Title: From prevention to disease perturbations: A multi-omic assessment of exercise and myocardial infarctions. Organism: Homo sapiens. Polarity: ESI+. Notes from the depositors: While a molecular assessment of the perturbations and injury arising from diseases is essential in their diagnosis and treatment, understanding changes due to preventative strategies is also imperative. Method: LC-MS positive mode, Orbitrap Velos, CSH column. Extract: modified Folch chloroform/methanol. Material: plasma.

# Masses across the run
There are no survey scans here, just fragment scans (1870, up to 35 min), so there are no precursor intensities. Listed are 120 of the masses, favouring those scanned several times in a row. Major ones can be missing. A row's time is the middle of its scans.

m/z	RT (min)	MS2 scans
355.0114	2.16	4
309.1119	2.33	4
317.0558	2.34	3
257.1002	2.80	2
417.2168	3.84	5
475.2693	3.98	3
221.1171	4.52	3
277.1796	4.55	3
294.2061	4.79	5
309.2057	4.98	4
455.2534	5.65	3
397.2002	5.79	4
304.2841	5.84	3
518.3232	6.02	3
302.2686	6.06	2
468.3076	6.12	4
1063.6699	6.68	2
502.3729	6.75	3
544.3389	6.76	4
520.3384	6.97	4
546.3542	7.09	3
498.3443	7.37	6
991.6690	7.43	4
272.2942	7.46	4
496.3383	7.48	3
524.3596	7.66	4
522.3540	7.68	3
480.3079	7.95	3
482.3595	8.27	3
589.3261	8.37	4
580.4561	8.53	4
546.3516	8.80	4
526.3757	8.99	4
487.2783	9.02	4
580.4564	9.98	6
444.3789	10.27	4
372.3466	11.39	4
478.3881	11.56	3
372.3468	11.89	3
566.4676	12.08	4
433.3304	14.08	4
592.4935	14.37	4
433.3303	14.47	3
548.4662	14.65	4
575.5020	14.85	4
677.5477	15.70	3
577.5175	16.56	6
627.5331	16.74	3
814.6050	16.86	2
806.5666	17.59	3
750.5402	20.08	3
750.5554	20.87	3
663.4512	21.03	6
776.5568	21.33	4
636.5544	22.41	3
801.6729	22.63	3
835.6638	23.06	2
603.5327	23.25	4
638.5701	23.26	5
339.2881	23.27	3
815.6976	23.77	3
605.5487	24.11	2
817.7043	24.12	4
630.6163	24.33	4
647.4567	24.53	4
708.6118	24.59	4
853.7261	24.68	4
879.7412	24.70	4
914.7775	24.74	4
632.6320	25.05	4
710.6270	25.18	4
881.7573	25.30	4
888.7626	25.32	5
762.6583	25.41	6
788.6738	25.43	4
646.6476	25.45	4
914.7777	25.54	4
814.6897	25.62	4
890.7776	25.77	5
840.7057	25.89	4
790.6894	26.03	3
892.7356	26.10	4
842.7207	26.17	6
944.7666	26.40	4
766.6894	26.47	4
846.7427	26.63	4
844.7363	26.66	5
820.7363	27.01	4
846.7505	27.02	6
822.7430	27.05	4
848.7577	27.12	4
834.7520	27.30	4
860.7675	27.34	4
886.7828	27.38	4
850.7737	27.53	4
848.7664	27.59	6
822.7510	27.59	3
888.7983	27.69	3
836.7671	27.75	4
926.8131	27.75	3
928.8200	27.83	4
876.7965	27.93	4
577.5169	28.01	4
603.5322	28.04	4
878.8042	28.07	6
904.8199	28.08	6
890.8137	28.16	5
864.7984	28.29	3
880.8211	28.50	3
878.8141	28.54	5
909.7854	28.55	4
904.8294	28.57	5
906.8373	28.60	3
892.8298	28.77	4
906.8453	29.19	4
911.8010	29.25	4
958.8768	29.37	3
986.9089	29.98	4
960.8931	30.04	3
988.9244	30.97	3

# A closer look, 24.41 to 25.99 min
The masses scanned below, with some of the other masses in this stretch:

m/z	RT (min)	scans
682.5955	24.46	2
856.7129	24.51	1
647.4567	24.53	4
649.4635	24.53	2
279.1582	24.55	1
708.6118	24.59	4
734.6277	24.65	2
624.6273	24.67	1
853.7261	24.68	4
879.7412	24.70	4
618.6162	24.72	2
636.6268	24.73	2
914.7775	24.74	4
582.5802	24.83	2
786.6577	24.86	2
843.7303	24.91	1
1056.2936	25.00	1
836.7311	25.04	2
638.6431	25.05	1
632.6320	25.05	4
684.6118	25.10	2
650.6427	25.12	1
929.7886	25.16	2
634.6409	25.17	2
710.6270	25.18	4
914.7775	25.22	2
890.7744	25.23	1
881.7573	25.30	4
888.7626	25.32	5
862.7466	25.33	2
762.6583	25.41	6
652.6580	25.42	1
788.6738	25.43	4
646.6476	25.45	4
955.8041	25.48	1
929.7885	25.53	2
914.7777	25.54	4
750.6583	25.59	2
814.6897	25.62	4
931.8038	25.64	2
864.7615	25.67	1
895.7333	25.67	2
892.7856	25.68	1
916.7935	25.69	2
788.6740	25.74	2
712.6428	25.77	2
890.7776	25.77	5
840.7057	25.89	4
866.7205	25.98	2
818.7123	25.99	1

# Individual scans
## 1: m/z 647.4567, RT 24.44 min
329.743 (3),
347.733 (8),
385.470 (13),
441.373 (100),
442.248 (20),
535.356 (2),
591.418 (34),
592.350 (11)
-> Ion formula C42H64O3P+; adduct and structure open. This scan alone may not settle the call.

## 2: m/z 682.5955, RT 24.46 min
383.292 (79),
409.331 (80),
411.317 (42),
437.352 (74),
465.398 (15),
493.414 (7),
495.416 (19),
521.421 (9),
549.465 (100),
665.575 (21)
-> Best ion formula, uncertain: C41H80NO6+. Some main peaks are unassigned, so the spectrum may be mixed.

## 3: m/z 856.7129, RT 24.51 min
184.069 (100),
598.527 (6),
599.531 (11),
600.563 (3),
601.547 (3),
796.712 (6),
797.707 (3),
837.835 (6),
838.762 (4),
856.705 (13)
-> Best ion formula, uncertain: C50H99NO7P+.

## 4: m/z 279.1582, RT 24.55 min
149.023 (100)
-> C16H23O4+; most likely C16H22O4 as [M+H]+. No structure assigned. Likely class: Benzene and substituted derivatives. This scan alone may not settle the call.
Candidates for C16H22O4 [M+H]+, with the chance of each: Dibutyl phthalate, CCCCOC(=O)c1ccccc1C(=O)OCCCC: 0.25 | Diisobutyl phthalate, CC(C)COC(=O)c1ccccc1C(=O)OCC(C)C: 0.07 | Octyl hydrogen phthalate, CCCCCCCCOC(=O)c1ccccc1C(=O)O: 0.05 | other: 0.63

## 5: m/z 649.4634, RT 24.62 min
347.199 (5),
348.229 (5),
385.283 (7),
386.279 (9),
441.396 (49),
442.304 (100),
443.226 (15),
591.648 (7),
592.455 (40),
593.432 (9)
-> Best ion formula, uncertain: C42H64O3P+. The selected precursor is its M+2 isotope peak.

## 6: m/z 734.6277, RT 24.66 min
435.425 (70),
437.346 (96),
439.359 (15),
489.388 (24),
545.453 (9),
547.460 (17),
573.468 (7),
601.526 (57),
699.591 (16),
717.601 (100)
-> Precursor loses NH3 to 717.601, H2O + NH3 to 699.591. Ion formula C45H84NO6+; adduct and structure open. This scan alone may not settle the call.

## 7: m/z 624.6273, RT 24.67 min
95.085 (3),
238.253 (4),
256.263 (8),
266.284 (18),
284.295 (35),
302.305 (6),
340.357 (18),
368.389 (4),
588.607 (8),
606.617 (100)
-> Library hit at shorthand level: Cer 40:0;O2 | C40H81NO3 | [M+H]+.

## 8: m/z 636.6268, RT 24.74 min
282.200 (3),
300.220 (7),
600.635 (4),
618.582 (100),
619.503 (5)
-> Best ion formula, uncertain: C41H82NO3+. Some main peaks are unassigned, so the spectrum may be mixed.

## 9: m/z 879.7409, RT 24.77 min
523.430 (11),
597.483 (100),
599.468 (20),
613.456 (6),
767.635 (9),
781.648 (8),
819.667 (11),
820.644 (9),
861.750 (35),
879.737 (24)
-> Best ion formula, uncertain: C57H99O6+.

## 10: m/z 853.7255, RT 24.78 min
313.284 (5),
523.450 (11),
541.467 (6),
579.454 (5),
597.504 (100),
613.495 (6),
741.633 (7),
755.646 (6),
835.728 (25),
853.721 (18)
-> Best ion formula, uncertain: C55H97O6+. This scan alone may not settle the call.

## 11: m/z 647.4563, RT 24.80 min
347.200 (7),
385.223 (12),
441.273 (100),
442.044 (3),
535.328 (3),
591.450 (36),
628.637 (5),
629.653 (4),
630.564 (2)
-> Ion formula C42H64O3P+; adduct and structure open. This scan alone may not settle the call.

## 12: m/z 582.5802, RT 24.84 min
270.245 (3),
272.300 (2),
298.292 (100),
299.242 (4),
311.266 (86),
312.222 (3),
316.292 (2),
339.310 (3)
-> Ion formula C37H76NO3+; adduct and structure open. This scan alone may not settle the call.

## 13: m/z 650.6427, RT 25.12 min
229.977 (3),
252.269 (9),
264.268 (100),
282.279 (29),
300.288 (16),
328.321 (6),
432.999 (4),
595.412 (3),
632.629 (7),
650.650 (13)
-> Cer 18:1;O2/24:0, C42H83NO3, [M+H]+; ceramide by its class-specific fragments.

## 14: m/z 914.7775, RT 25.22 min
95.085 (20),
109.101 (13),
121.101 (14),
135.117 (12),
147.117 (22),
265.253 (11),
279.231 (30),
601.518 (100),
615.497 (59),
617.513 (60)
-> Best ion formula, uncertain: C57H104NO7+.

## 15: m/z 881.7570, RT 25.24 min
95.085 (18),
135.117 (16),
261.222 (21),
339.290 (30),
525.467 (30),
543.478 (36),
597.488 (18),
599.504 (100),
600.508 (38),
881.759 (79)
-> Peaks explained: 599.504 C39H67O4+, 543.478 C36H63O3+, 525.467 C36H61O2+. Best ion formula, uncertain: C57H101O6+.

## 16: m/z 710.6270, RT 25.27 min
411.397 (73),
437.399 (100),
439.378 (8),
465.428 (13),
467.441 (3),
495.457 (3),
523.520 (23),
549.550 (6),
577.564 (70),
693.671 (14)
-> Ion formula C43H84NO6+; adduct and structure open. This scan alone may not settle the call.

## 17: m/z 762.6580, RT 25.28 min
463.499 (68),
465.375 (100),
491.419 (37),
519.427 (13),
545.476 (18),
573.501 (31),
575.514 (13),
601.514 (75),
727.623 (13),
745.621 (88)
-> Precursor loses H2O + NH3 to 727.623. Best ion formula, uncertain: C47H88NO6+.

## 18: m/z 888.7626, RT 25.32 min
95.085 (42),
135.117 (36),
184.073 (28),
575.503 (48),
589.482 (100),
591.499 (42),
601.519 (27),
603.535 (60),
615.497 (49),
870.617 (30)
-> Best ion formula, uncertain: C55H102NO7+.

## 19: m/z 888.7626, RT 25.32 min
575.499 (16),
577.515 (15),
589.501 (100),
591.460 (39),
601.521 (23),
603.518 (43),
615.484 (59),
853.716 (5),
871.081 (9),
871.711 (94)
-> Ion formula C55H102NO7+; adduct and structure open. This scan alone may not settle the call.

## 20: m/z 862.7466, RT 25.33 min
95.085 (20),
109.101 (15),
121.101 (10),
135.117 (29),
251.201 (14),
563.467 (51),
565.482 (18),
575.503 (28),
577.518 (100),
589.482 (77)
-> Best ion formula, uncertain: C53H100NO7+.

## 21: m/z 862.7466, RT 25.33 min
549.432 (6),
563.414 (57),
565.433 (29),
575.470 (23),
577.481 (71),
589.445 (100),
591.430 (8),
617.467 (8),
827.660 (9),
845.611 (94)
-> Ion formula C53H100NO7+; adduct and structure open. This scan alone may not settle the call. Some main peaks are unassigned, so the spectrum may be mixed.

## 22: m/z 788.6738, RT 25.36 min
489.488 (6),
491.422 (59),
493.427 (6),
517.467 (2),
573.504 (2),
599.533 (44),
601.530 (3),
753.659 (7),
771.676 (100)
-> Best ion formula, uncertain: C49H90NO6+.

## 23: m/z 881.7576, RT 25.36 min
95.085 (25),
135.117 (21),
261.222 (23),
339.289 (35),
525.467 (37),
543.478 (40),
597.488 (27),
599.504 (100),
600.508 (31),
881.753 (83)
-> Small ions: 135.117 C10H15+, 95.085 C7H11+. Formula: undetermined. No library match. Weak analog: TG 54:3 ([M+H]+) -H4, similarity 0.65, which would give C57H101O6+.

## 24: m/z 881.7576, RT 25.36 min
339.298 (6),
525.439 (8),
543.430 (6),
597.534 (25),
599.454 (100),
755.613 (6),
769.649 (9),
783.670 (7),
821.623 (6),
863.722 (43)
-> Best ion formula, uncertain: C57H101O6+. Some main peaks are unassigned, so the spectrum may be mixed.

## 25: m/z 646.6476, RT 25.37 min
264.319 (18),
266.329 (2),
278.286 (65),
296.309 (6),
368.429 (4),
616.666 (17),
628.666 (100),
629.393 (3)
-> Ion formula C43H84NO2+; adduct and structure open. This scan alone may not settle the call. Some main peaks are unassigned, so the spectrum may be mixed.

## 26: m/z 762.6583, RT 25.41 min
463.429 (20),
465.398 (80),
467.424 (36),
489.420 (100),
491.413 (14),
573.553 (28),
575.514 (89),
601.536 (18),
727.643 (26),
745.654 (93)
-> Best ion formula, uncertain: C47H88NO6+.

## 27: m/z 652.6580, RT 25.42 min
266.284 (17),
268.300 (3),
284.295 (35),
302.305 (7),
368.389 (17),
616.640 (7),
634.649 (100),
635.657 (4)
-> [M+H]+ of Cer 42:0;O2, C42H85NO3; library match, given at the level the spectrum supports. Sum composition; the individual chains are not resolved. Class: ceramide.

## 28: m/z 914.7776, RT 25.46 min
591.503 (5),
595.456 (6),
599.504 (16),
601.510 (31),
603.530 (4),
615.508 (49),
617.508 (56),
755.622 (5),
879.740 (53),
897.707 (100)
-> Precursor loses H2O + NH3 to 879.740. Ion formula C57H104NO7+; adduct and structure open. This scan alone may not settle the call.

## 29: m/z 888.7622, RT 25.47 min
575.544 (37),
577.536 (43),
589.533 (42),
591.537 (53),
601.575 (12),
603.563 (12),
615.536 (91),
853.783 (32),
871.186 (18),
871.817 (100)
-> Ion formula C55H102NO7+; adduct and structure open. This scan alone may not settle the call.

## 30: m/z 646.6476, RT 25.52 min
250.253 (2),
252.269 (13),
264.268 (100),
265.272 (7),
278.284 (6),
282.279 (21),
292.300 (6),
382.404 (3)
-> Fragments: 282.279 C18H36NO+, 264.268 C18H34N+. [M+H-H2O]+ of Cer 18:1;O2/25:0, C43H85NO3 (rule-based lipid annotation).

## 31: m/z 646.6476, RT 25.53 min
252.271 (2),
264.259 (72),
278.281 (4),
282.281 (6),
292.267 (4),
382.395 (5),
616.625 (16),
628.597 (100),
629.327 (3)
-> Ion formula C43H84NO2+; adduct and structure open. This scan alone may not settle the call. Some main peaks are unassigned, so the spectrum may be mixed.

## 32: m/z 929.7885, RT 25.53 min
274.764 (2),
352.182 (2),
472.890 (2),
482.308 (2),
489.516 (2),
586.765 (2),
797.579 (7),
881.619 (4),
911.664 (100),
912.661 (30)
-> Ion formula C57H105N2O7+; adduct and structure open. Another ion of the same compound would help confirm this.

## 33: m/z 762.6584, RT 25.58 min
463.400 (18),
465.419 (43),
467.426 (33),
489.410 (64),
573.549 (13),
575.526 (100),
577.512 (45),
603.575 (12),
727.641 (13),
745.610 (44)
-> Best ion formula, uncertain: C47H88NO6+.

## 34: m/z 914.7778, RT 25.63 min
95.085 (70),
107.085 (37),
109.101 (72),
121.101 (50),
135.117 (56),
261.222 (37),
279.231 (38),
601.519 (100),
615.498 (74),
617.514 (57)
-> Best ion formula, uncertain: C57H104NO7+.

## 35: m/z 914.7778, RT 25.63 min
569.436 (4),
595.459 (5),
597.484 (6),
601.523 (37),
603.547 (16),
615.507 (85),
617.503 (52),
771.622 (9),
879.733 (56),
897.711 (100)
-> Ion formula C57H104NO7+; adduct and structure open. This scan alone may not settle the call.

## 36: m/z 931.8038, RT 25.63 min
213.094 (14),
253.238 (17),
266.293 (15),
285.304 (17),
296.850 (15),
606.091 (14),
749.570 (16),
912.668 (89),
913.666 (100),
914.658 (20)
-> Ion formula C57H107N2O7+; adduct and structure open. Another ion of the same compound would help confirm this.

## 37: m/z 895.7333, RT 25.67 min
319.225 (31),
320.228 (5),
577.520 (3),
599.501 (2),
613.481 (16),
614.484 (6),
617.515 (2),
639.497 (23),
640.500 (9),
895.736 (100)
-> Best ion formula, uncertain: C55H100NaO7+.

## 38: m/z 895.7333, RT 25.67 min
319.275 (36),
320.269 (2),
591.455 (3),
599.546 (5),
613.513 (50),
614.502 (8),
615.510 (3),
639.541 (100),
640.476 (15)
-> Best ion formula, uncertain: C55H100NaO7+. Another ion of the same compound would help confirm this.

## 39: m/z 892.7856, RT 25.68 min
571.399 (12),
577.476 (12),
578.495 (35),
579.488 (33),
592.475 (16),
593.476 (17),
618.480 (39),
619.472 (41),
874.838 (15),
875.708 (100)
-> Best ion formula, uncertain: C55H104NO7+. The selected precursor is its M+2 isotope peak.

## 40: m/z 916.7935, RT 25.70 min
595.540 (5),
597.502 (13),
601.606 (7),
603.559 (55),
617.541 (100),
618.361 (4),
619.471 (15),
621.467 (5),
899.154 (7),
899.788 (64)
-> Ion formula C57H106NO7+; adduct and structure open. This scan alone may not settle the call.

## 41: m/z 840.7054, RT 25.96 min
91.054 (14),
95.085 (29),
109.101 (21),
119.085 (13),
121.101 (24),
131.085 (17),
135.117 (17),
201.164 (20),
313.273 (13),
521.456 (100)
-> triacylglycerol; TG 50:6; C53H90O6; [M+NH4]+.

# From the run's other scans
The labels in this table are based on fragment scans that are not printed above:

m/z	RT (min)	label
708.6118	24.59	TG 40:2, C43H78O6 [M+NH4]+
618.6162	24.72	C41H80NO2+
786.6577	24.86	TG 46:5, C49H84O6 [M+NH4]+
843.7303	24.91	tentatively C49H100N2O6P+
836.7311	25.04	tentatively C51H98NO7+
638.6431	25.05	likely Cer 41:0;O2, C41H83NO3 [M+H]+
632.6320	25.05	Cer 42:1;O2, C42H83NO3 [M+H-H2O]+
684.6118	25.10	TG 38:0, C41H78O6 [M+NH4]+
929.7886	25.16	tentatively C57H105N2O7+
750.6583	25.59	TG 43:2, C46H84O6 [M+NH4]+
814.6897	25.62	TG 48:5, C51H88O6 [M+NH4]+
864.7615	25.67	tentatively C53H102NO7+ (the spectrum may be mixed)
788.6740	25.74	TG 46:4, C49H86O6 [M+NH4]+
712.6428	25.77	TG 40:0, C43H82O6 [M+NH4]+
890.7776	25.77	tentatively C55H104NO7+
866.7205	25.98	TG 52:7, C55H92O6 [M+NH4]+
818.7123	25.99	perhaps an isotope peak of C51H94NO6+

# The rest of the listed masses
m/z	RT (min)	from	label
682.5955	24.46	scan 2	tentatively C41H80NO6+ (the spectrum may be mixed)
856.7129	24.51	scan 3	tentatively C50H99NO7P+
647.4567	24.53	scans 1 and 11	probably C42H64O3P+
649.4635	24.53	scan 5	perhaps an isotope peak of C42H64O3P+
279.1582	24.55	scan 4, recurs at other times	probably C16H22O4 [M+H]+ (perhaps background, or a peak's tail)
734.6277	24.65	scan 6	probably C45H84NO6+
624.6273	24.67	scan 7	putatively Cer 40:0;O2, C40H81NO3 [M+H]+
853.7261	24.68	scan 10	tentatively C55H97O6+
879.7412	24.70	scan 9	tentatively C57H99O6+
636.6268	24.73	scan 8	tentatively C41H82NO3+ (the spectrum may be mixed)
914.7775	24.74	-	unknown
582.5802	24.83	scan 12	probably C37H76NO3+
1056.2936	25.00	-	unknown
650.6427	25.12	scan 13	Cer 18:1;O2/24:0, C42H83NO3 [M+H]+
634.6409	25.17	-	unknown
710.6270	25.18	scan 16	probably C43H84NO6+
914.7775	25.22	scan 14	tentatively C57H104NO7+
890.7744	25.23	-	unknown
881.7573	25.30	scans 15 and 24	tentatively C57H101O6+
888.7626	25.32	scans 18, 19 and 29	tentatively C55H102NO7+
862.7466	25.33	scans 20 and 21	tentatively C53H100NO7+
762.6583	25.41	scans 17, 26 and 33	tentatively C47H88NO6+
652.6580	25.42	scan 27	putatively Cer 42:0;O2, C42H85NO3 [M+H]+
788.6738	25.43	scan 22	tentatively C49H90NO6+
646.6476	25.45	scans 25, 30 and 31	Cer 18:1;O2/25:0, C43H85NO3 [M+H-H2O]+
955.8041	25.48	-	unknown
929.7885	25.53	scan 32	probably C57H105N2O7+
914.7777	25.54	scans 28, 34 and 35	probably C57H104NO7+
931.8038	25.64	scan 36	probably C57H107N2O7+
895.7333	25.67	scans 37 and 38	tentatively C55H100NaO7+
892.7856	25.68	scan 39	perhaps an isotope peak of C55H104NO7+
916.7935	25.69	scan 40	probably C57H106NO7+
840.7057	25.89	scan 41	TG 50:6, C53H90O6 [M+NH4]+